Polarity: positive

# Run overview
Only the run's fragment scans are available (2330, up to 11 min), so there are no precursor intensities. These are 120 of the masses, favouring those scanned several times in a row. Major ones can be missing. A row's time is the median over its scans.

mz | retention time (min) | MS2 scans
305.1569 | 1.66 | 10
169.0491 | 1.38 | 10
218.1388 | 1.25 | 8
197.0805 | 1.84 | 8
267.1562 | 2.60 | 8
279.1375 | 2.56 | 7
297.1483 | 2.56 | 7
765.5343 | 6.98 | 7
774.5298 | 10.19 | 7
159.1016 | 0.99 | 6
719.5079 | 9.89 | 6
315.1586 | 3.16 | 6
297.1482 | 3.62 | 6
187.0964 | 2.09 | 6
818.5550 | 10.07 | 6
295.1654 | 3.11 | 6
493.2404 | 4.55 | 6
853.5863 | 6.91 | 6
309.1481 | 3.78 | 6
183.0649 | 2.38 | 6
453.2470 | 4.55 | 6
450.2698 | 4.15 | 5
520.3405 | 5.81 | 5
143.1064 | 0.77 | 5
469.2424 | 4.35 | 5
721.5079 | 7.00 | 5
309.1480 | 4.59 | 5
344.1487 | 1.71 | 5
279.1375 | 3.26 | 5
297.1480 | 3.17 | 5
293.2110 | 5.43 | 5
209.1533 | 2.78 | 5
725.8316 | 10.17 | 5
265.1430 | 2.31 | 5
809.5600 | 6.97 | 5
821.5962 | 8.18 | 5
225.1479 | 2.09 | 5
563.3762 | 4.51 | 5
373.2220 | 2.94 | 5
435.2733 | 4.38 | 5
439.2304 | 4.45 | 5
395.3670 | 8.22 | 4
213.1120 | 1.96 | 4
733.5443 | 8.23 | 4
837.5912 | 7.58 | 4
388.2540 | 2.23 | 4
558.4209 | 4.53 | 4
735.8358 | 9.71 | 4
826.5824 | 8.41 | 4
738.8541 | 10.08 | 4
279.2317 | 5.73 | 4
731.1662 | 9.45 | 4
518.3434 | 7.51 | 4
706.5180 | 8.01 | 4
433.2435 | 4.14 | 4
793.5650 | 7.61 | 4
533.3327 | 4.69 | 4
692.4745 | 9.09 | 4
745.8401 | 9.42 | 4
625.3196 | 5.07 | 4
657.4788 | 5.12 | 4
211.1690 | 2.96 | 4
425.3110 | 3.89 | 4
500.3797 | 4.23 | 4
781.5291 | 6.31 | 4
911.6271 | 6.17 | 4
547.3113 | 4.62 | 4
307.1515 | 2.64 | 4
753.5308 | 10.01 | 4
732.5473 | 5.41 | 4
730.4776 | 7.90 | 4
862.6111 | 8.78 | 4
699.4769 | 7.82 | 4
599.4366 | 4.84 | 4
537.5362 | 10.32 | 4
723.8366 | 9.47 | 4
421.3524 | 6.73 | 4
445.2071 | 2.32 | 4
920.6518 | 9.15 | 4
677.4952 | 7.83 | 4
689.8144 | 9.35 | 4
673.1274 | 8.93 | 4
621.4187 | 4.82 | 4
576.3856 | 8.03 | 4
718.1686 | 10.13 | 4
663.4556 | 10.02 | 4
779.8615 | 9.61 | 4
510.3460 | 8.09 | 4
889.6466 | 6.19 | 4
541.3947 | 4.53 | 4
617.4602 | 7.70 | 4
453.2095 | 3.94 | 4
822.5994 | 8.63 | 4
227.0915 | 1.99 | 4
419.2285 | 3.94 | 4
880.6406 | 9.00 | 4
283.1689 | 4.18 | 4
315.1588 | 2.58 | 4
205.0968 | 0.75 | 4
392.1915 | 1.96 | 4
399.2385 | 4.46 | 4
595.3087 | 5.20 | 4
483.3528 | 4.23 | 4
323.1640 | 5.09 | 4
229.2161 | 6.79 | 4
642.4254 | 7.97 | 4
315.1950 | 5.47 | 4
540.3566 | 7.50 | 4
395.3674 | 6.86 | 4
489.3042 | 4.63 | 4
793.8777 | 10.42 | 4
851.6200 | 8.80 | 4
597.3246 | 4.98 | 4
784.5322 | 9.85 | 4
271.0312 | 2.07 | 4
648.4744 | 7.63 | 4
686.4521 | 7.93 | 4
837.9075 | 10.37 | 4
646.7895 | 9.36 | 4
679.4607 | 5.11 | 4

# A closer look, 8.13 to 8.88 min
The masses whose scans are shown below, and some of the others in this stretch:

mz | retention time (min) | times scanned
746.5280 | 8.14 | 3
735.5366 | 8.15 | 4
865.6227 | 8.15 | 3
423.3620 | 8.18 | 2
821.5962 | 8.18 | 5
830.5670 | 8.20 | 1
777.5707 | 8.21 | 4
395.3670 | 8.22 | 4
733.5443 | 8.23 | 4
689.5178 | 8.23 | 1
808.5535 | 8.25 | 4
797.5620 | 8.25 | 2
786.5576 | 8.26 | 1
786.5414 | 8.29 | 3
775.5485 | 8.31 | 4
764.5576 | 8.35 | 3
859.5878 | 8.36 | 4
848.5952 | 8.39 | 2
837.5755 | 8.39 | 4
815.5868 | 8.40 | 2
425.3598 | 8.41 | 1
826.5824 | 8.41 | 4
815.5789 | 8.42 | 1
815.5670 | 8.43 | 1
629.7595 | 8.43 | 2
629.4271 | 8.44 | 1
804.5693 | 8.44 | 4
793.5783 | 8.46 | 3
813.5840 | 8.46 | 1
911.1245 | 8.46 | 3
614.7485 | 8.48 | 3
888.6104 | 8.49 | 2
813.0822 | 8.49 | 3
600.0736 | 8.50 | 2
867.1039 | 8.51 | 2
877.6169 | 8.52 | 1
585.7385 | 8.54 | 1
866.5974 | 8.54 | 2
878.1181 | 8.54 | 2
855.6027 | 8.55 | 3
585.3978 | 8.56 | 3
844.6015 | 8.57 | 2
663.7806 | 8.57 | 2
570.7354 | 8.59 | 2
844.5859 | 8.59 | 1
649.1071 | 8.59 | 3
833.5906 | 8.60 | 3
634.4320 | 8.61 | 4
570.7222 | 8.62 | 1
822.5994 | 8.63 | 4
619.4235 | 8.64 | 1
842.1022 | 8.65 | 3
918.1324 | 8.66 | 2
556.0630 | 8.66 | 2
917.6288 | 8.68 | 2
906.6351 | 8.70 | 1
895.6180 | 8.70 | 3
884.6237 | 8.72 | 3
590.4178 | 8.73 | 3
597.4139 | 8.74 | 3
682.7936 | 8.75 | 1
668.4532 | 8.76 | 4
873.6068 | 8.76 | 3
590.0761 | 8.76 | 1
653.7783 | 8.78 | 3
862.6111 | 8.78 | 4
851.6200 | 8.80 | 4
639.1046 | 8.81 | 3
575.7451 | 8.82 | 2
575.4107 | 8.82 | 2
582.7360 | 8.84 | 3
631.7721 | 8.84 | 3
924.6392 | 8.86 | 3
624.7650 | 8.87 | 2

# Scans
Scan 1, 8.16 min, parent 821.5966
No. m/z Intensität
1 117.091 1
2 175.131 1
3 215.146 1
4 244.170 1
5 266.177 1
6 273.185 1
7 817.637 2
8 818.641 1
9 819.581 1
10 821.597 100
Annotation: Ion formula probably C42H86NaO13+. This ion alone may not settle the call.

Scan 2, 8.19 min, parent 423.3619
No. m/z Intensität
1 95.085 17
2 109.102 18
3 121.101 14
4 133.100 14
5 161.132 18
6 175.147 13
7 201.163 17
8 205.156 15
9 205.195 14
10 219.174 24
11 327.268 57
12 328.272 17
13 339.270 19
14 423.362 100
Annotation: Ion C30H47O+, likely [M+H]+ of C30H46O; structure open. Estimated probability 0.83.
Annotated peaks:
  95.085 = C7H11+
  109.102 = C8H13+
  121.101 = C9H13+
  133.100 = C10H13+
  161.132 = C12H17+
  175.147 = C13H19+
  201.163 = C15H21+
  205.195 = C15H25+
  219.174 = C15H23O+
  327.268 = C23H35O+ loss of C7H12
  423.362 = C30H47O+ (precursor)

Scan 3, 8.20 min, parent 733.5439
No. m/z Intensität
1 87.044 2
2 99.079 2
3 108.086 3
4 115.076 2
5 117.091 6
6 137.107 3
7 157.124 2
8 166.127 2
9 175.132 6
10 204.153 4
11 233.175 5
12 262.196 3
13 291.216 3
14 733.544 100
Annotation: Ion C38H78NaO11+, likely [M+Na]+ of C38H78O11; structure open. Estimated probability 0.83. Class: Organooxygen compounds. This ion alone may not settle the call.
Annotated peaks:
  87.044 = C4H7O2+
  115.076 = C6H11O2+
  117.091 = C6H13O2+
  175.132 = C9H19O3+
  233.175 = C12H25O4+
  291.216 = C15H31O5+
  733.544 = C38H78NaO11+ (precursor)

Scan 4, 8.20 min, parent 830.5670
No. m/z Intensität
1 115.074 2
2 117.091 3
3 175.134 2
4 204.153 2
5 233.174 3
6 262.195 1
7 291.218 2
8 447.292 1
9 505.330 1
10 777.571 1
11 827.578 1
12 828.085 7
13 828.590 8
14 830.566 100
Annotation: Low-mass fragments fit 117.091 C6H13O2+.

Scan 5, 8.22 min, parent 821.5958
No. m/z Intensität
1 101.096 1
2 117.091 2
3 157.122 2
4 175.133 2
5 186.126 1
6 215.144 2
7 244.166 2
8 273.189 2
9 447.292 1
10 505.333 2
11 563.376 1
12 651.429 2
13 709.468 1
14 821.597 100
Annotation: Ion formula probably C42H86NaO13+. This ion alone may not settle the call. Estimated probability 0.79.
Annotated peaks:
  101.096 = C6H13O+
  117.091 = C6H13O2+
  157.122 = C9H17O2+
  175.133 = C9H19O3+
  505.333 = C24H50NaO9+
  563.376 = C27H56NaO10+
  651.429 = C31H64NaO12+ loss of C11H22O
  709.468 = C34H70NaO13+ loss of C8H16
  821.597 = C42H86NaO13+ (precursor)

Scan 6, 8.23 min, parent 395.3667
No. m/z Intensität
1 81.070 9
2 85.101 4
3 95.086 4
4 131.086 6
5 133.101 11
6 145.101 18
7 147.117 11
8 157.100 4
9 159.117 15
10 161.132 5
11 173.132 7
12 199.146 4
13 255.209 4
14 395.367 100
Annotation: Ion formula probably C29H47+. Estimated probability 0.88. Class: Steroids and steroid derivatives.
Annotated peaks:
  81.070 = C6H9+
  85.101 = C6H13+
  95.086 = C7H11+
  131.086 = C10H11+
  133.101 = C10H13+
  145.101 = C11H13+
  147.117 = C11H15+
  157.100 = C12H13+
  159.117 = C12H15+
  161.132 = C12H17+
  173.132 = C13H17+
  255.209 = C19H27+ loss of C10H20
  395.367 = C29H47+ (precursor)
Candidates, with the chance of each:
  Ikshusterol, CCC(CCC(C)C1CCC2C3C(O)C=C4CC(O)CCC4(C)C3CCC12C)C(C)C as [M+H-2H2O]+ (0.19)
  Stigmast-4-ene-3,6-diol, CCC(CCC(C)C1CCC2C3CC(O)C4=CC(O)CCC4(C)C3CCC12C)C(C)C as [M+H-2H2O]+ (0.04)
  CCC(CCC(C)C1CCC2C3C=CC4=CC=CCC4(C)C3CCC12C)C(C)C as [M+H]+ (0.04)
  other (0.73)

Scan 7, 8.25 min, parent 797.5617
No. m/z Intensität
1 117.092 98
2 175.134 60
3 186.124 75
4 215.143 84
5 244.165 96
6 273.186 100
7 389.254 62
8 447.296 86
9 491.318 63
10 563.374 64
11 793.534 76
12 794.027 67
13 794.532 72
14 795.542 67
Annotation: Not annotated.

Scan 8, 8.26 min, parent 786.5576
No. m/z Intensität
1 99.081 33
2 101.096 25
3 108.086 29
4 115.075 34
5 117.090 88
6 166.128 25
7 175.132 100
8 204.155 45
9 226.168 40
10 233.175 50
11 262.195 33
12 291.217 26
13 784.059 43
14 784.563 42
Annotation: Low-mass fragments fit 115.075 C6H11O2+, 101.096 C6H13O+.

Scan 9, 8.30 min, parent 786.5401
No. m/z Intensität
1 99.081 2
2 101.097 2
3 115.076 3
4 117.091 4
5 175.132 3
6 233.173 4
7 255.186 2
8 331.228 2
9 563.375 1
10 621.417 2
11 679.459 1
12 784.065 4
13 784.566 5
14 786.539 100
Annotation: Ion formula probably C46H77NO7P+. This scan alone may not settle the call.

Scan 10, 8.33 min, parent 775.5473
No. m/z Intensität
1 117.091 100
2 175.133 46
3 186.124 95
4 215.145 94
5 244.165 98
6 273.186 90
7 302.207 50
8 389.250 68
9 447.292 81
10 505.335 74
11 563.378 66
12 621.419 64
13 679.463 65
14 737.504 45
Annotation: Low-mass fragments fit 117.091 C6H13O2+.

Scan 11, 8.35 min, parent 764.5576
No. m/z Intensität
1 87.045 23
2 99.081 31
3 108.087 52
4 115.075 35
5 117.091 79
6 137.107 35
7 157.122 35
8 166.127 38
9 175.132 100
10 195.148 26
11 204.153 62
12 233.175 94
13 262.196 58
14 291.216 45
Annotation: Tentatively the lipid PC O-36:6 (C44H78NO7P, [M+H]+). This scan alone may not settle the call. Estimated probability 0.69.
Annotated peaks:
  99.081 = C6H11O+
  115.075 = C6H11O2+
  117.091 = C6H13O2+
  157.122 = C9H17O2+
  175.132 = C9H19O3+
  233.175 = C12H25O4+

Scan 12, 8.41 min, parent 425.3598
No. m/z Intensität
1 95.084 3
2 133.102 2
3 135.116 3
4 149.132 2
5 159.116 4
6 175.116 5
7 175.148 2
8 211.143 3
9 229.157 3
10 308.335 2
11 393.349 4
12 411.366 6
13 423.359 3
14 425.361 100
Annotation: Composition C24H50NaO4+; not identified further. This ion alone may not settle the call.

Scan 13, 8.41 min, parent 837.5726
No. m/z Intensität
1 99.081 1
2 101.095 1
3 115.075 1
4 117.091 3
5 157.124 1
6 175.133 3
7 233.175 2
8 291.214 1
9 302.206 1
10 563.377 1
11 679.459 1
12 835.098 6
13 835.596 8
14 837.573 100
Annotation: Low-mass fragments fit 117.091 C6H13O2+, 115.075 C6H11O2+, 99.081 C6H11O+.

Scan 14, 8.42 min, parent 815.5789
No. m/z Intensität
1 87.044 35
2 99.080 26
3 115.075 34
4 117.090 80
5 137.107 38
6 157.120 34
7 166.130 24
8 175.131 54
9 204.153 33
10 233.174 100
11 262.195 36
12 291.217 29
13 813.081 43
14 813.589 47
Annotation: Low-mass fragments fit 137.107 C8H13N2+, 115.075 C6H11O2+, 99.080 C6H11O+, 87.044 C4H7O2+.

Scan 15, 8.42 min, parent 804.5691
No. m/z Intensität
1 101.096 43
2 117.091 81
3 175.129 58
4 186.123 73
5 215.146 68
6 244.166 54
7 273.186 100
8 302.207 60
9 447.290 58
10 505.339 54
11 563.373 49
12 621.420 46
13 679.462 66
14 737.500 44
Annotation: Low-mass fragments fit 117.091 C6H13O2+.

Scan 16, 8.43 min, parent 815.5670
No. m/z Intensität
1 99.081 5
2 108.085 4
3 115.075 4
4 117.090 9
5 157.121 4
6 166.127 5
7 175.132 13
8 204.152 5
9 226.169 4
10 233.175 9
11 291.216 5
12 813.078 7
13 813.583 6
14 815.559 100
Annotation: No confident match or formula.

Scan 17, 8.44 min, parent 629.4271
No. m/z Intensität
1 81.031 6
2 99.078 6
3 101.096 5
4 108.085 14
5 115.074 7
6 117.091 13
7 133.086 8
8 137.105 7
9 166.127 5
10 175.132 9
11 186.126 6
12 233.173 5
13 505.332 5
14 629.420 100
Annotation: Low-mass fragments fit 133.086 C6H13O3+, 117.091 C6H13O2+, 101.096 C6H13O+. Possible markers: 133.086 (polyethylene glycol unit).

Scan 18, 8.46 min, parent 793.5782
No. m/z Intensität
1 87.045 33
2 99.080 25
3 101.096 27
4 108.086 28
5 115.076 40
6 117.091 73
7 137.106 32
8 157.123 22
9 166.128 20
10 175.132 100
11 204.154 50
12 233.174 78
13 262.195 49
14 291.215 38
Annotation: Low-mass fragments fit 117.091 C6H13O2+, 99.080 C6H11O+.

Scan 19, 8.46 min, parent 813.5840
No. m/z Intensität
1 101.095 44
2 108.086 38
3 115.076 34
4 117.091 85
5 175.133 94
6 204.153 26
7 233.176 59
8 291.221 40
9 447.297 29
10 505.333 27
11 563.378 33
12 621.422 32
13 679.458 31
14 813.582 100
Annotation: Low-mass fragments fit 117.091 C6H13O2+, 115.076 C6H11O2+.

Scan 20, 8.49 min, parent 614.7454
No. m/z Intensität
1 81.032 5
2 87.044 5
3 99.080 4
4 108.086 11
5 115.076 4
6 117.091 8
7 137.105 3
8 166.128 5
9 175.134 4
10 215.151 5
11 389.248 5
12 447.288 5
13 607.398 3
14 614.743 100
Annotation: Low-mass fragments fit 117.091 C6H13O2+, 99.080 C6H11O+, 87.044 C4H7O2+.

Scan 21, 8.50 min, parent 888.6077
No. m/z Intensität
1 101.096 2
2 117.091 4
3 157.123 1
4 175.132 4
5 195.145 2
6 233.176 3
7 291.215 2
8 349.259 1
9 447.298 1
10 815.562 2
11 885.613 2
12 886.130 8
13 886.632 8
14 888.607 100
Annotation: Low-mass fragments fit 117.091 C6H13O2+, 101.096 C6H13O+.

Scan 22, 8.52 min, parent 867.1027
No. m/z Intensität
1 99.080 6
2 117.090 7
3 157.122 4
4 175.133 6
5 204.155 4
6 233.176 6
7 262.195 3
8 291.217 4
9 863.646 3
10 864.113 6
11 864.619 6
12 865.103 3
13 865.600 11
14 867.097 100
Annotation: Low-mass fragments fit 157.122 C9H17O2+, 99.080 C6H11O+.

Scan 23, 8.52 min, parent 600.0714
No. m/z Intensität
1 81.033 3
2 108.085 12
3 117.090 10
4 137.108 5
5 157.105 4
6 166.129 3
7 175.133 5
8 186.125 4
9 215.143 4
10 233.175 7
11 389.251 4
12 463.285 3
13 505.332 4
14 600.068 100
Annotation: No confident match or formula.

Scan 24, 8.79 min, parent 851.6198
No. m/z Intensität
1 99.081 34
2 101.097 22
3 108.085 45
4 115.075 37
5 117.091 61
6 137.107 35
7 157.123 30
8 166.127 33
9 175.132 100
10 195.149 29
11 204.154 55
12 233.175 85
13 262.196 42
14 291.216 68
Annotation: Low-mass fragments fit 157.123 C9H17O2+, 137.107 C8H13N2+, 117.091 C6H13O2+, 99.081 C6H11O+.

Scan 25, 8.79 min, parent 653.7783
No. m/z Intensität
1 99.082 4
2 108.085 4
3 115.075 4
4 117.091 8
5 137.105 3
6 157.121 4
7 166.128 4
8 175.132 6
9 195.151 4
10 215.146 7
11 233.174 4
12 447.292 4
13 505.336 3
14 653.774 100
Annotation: Low-mass fragments fit 117.091 C6H13O2+.

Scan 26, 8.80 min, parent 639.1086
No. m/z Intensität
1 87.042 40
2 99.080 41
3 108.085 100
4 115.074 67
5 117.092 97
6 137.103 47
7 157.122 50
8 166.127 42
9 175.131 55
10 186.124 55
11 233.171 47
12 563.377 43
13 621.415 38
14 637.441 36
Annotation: Low-mass fragments fit 157.122 C9H17O2+, 99.080 C6H11O+.

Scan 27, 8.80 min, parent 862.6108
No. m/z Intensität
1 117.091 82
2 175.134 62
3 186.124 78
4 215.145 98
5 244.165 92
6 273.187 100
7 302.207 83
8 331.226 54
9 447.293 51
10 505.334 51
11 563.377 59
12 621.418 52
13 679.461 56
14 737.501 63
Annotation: Low-mass fragments fit 117.091 C6H13O2+.

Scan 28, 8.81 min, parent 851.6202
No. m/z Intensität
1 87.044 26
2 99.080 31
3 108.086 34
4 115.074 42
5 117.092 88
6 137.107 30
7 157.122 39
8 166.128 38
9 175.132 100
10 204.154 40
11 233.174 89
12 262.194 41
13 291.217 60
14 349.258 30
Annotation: Low-mass fragments fit 157.122 C9H17O2+, 137.107 C8H13N2+, 87.044 C4H7O2+.

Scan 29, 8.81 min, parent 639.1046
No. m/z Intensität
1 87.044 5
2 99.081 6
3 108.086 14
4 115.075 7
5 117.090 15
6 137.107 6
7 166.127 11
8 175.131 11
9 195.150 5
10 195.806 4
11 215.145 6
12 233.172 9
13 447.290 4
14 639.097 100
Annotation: Low-mass fragments fit 137.107 C8H13N2+, 115.075 C6H11O2+, 99.081 C6H11O+, 87.044 C4H7O2+.

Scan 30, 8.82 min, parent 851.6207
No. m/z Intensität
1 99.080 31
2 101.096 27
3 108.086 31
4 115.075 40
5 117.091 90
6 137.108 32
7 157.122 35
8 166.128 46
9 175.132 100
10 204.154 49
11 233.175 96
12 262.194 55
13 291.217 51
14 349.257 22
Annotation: Low-mass fragments fit 157.122 C9H17O2+, 117.091 C6H13O2+, 115.075 C6H11O2+, 101.096 C6H13O+, 99.080 C6H11O+.

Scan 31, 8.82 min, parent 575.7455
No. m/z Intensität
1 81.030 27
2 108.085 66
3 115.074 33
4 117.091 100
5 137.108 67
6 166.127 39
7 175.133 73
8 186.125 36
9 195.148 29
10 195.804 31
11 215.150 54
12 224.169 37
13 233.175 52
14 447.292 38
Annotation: Low-mass fragments fit 117.091 C6H13O2+.

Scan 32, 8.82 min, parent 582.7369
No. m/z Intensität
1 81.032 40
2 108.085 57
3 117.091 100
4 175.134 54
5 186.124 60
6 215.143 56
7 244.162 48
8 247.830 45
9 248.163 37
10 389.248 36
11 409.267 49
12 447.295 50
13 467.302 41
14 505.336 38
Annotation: Low-mass fragments fit 117.091 C6H13O2+.

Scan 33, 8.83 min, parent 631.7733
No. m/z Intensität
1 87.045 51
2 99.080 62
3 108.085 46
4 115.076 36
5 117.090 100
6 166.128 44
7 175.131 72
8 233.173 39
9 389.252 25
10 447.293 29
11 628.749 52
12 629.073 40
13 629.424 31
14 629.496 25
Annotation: Low-mass fragments fit 115.076 C6H11O2+, 99.080 C6H11O+.

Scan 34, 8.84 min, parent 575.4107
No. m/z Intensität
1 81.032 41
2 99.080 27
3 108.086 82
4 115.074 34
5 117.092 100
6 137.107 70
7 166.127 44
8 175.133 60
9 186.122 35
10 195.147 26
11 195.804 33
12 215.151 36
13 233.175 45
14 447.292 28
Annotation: Low-mass fragments fit 137.107 C8H13N2+.

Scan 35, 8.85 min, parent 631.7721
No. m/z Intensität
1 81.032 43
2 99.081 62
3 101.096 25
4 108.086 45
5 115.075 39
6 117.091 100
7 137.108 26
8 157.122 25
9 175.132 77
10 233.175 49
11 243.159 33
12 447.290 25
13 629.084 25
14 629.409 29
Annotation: Low-mass fragments fit 157.122 C9H17O2+, 117.091 C6H13O2+, 99.081 C6H11O+.

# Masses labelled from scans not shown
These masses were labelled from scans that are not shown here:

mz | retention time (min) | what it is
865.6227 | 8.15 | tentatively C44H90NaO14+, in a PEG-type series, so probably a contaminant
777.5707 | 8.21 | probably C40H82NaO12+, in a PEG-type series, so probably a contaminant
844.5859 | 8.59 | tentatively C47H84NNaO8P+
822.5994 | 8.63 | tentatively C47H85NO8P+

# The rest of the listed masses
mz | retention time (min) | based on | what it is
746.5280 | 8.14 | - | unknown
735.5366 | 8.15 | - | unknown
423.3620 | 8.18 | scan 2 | probably C30H46O [M+H]+
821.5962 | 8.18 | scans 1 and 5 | tentatively C42H86NaO13+, in a PEG-type series, so probably a contaminant
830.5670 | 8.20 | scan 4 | unknown
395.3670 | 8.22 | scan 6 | tentatively C29H47+
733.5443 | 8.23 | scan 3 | probably C38H78O11 [M+Na]+, in a PEG-type series, so probably a contaminant
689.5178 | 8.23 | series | probably a PEG-type polymer or detergent, in a series 44.026 Da apart in neutral mass
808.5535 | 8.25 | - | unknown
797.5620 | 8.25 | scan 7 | unknown
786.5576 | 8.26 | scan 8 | unknown
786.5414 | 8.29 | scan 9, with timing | tentatively C46H77NO7P+, though it may just be [M+Na]+ of the molecule that gives 764.5576 (tentatively PC O-36:6)
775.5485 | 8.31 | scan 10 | unknown
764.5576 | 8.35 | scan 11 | tentatively PC O-36:6, C44H78NO7P [M+H]+
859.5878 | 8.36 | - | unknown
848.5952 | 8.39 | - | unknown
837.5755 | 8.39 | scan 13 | unknown
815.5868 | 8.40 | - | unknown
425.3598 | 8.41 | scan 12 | probably C24H50NaO4+
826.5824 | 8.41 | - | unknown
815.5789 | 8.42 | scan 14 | unknown
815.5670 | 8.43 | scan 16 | unknown
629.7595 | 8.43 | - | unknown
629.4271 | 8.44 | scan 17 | unknown
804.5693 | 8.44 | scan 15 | unknown
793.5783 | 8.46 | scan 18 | unknown
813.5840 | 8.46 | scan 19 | unknown
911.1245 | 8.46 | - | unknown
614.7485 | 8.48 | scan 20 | unknown
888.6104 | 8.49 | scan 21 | unknown
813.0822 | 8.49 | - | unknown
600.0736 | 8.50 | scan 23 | unknown
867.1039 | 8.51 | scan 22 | unknown
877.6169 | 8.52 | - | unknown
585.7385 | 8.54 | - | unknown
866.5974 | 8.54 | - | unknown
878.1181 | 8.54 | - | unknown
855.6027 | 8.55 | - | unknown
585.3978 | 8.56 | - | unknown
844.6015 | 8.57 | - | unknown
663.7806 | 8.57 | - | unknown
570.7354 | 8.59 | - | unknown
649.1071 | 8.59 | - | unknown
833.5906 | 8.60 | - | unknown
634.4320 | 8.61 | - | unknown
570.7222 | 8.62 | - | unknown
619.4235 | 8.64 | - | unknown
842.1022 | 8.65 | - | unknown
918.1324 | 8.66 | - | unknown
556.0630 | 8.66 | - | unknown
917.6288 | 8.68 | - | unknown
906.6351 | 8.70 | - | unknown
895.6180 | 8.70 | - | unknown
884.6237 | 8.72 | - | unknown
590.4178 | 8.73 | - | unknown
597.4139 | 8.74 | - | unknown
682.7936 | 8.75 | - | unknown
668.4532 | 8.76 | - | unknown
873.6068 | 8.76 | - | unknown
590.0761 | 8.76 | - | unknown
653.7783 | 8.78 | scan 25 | unknown
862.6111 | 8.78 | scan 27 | unknown
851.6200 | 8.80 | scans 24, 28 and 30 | unknown
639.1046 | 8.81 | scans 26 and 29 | unknown
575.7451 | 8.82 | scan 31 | unknown
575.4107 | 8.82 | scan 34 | unknown
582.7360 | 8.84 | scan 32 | unknown
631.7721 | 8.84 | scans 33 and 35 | unknown
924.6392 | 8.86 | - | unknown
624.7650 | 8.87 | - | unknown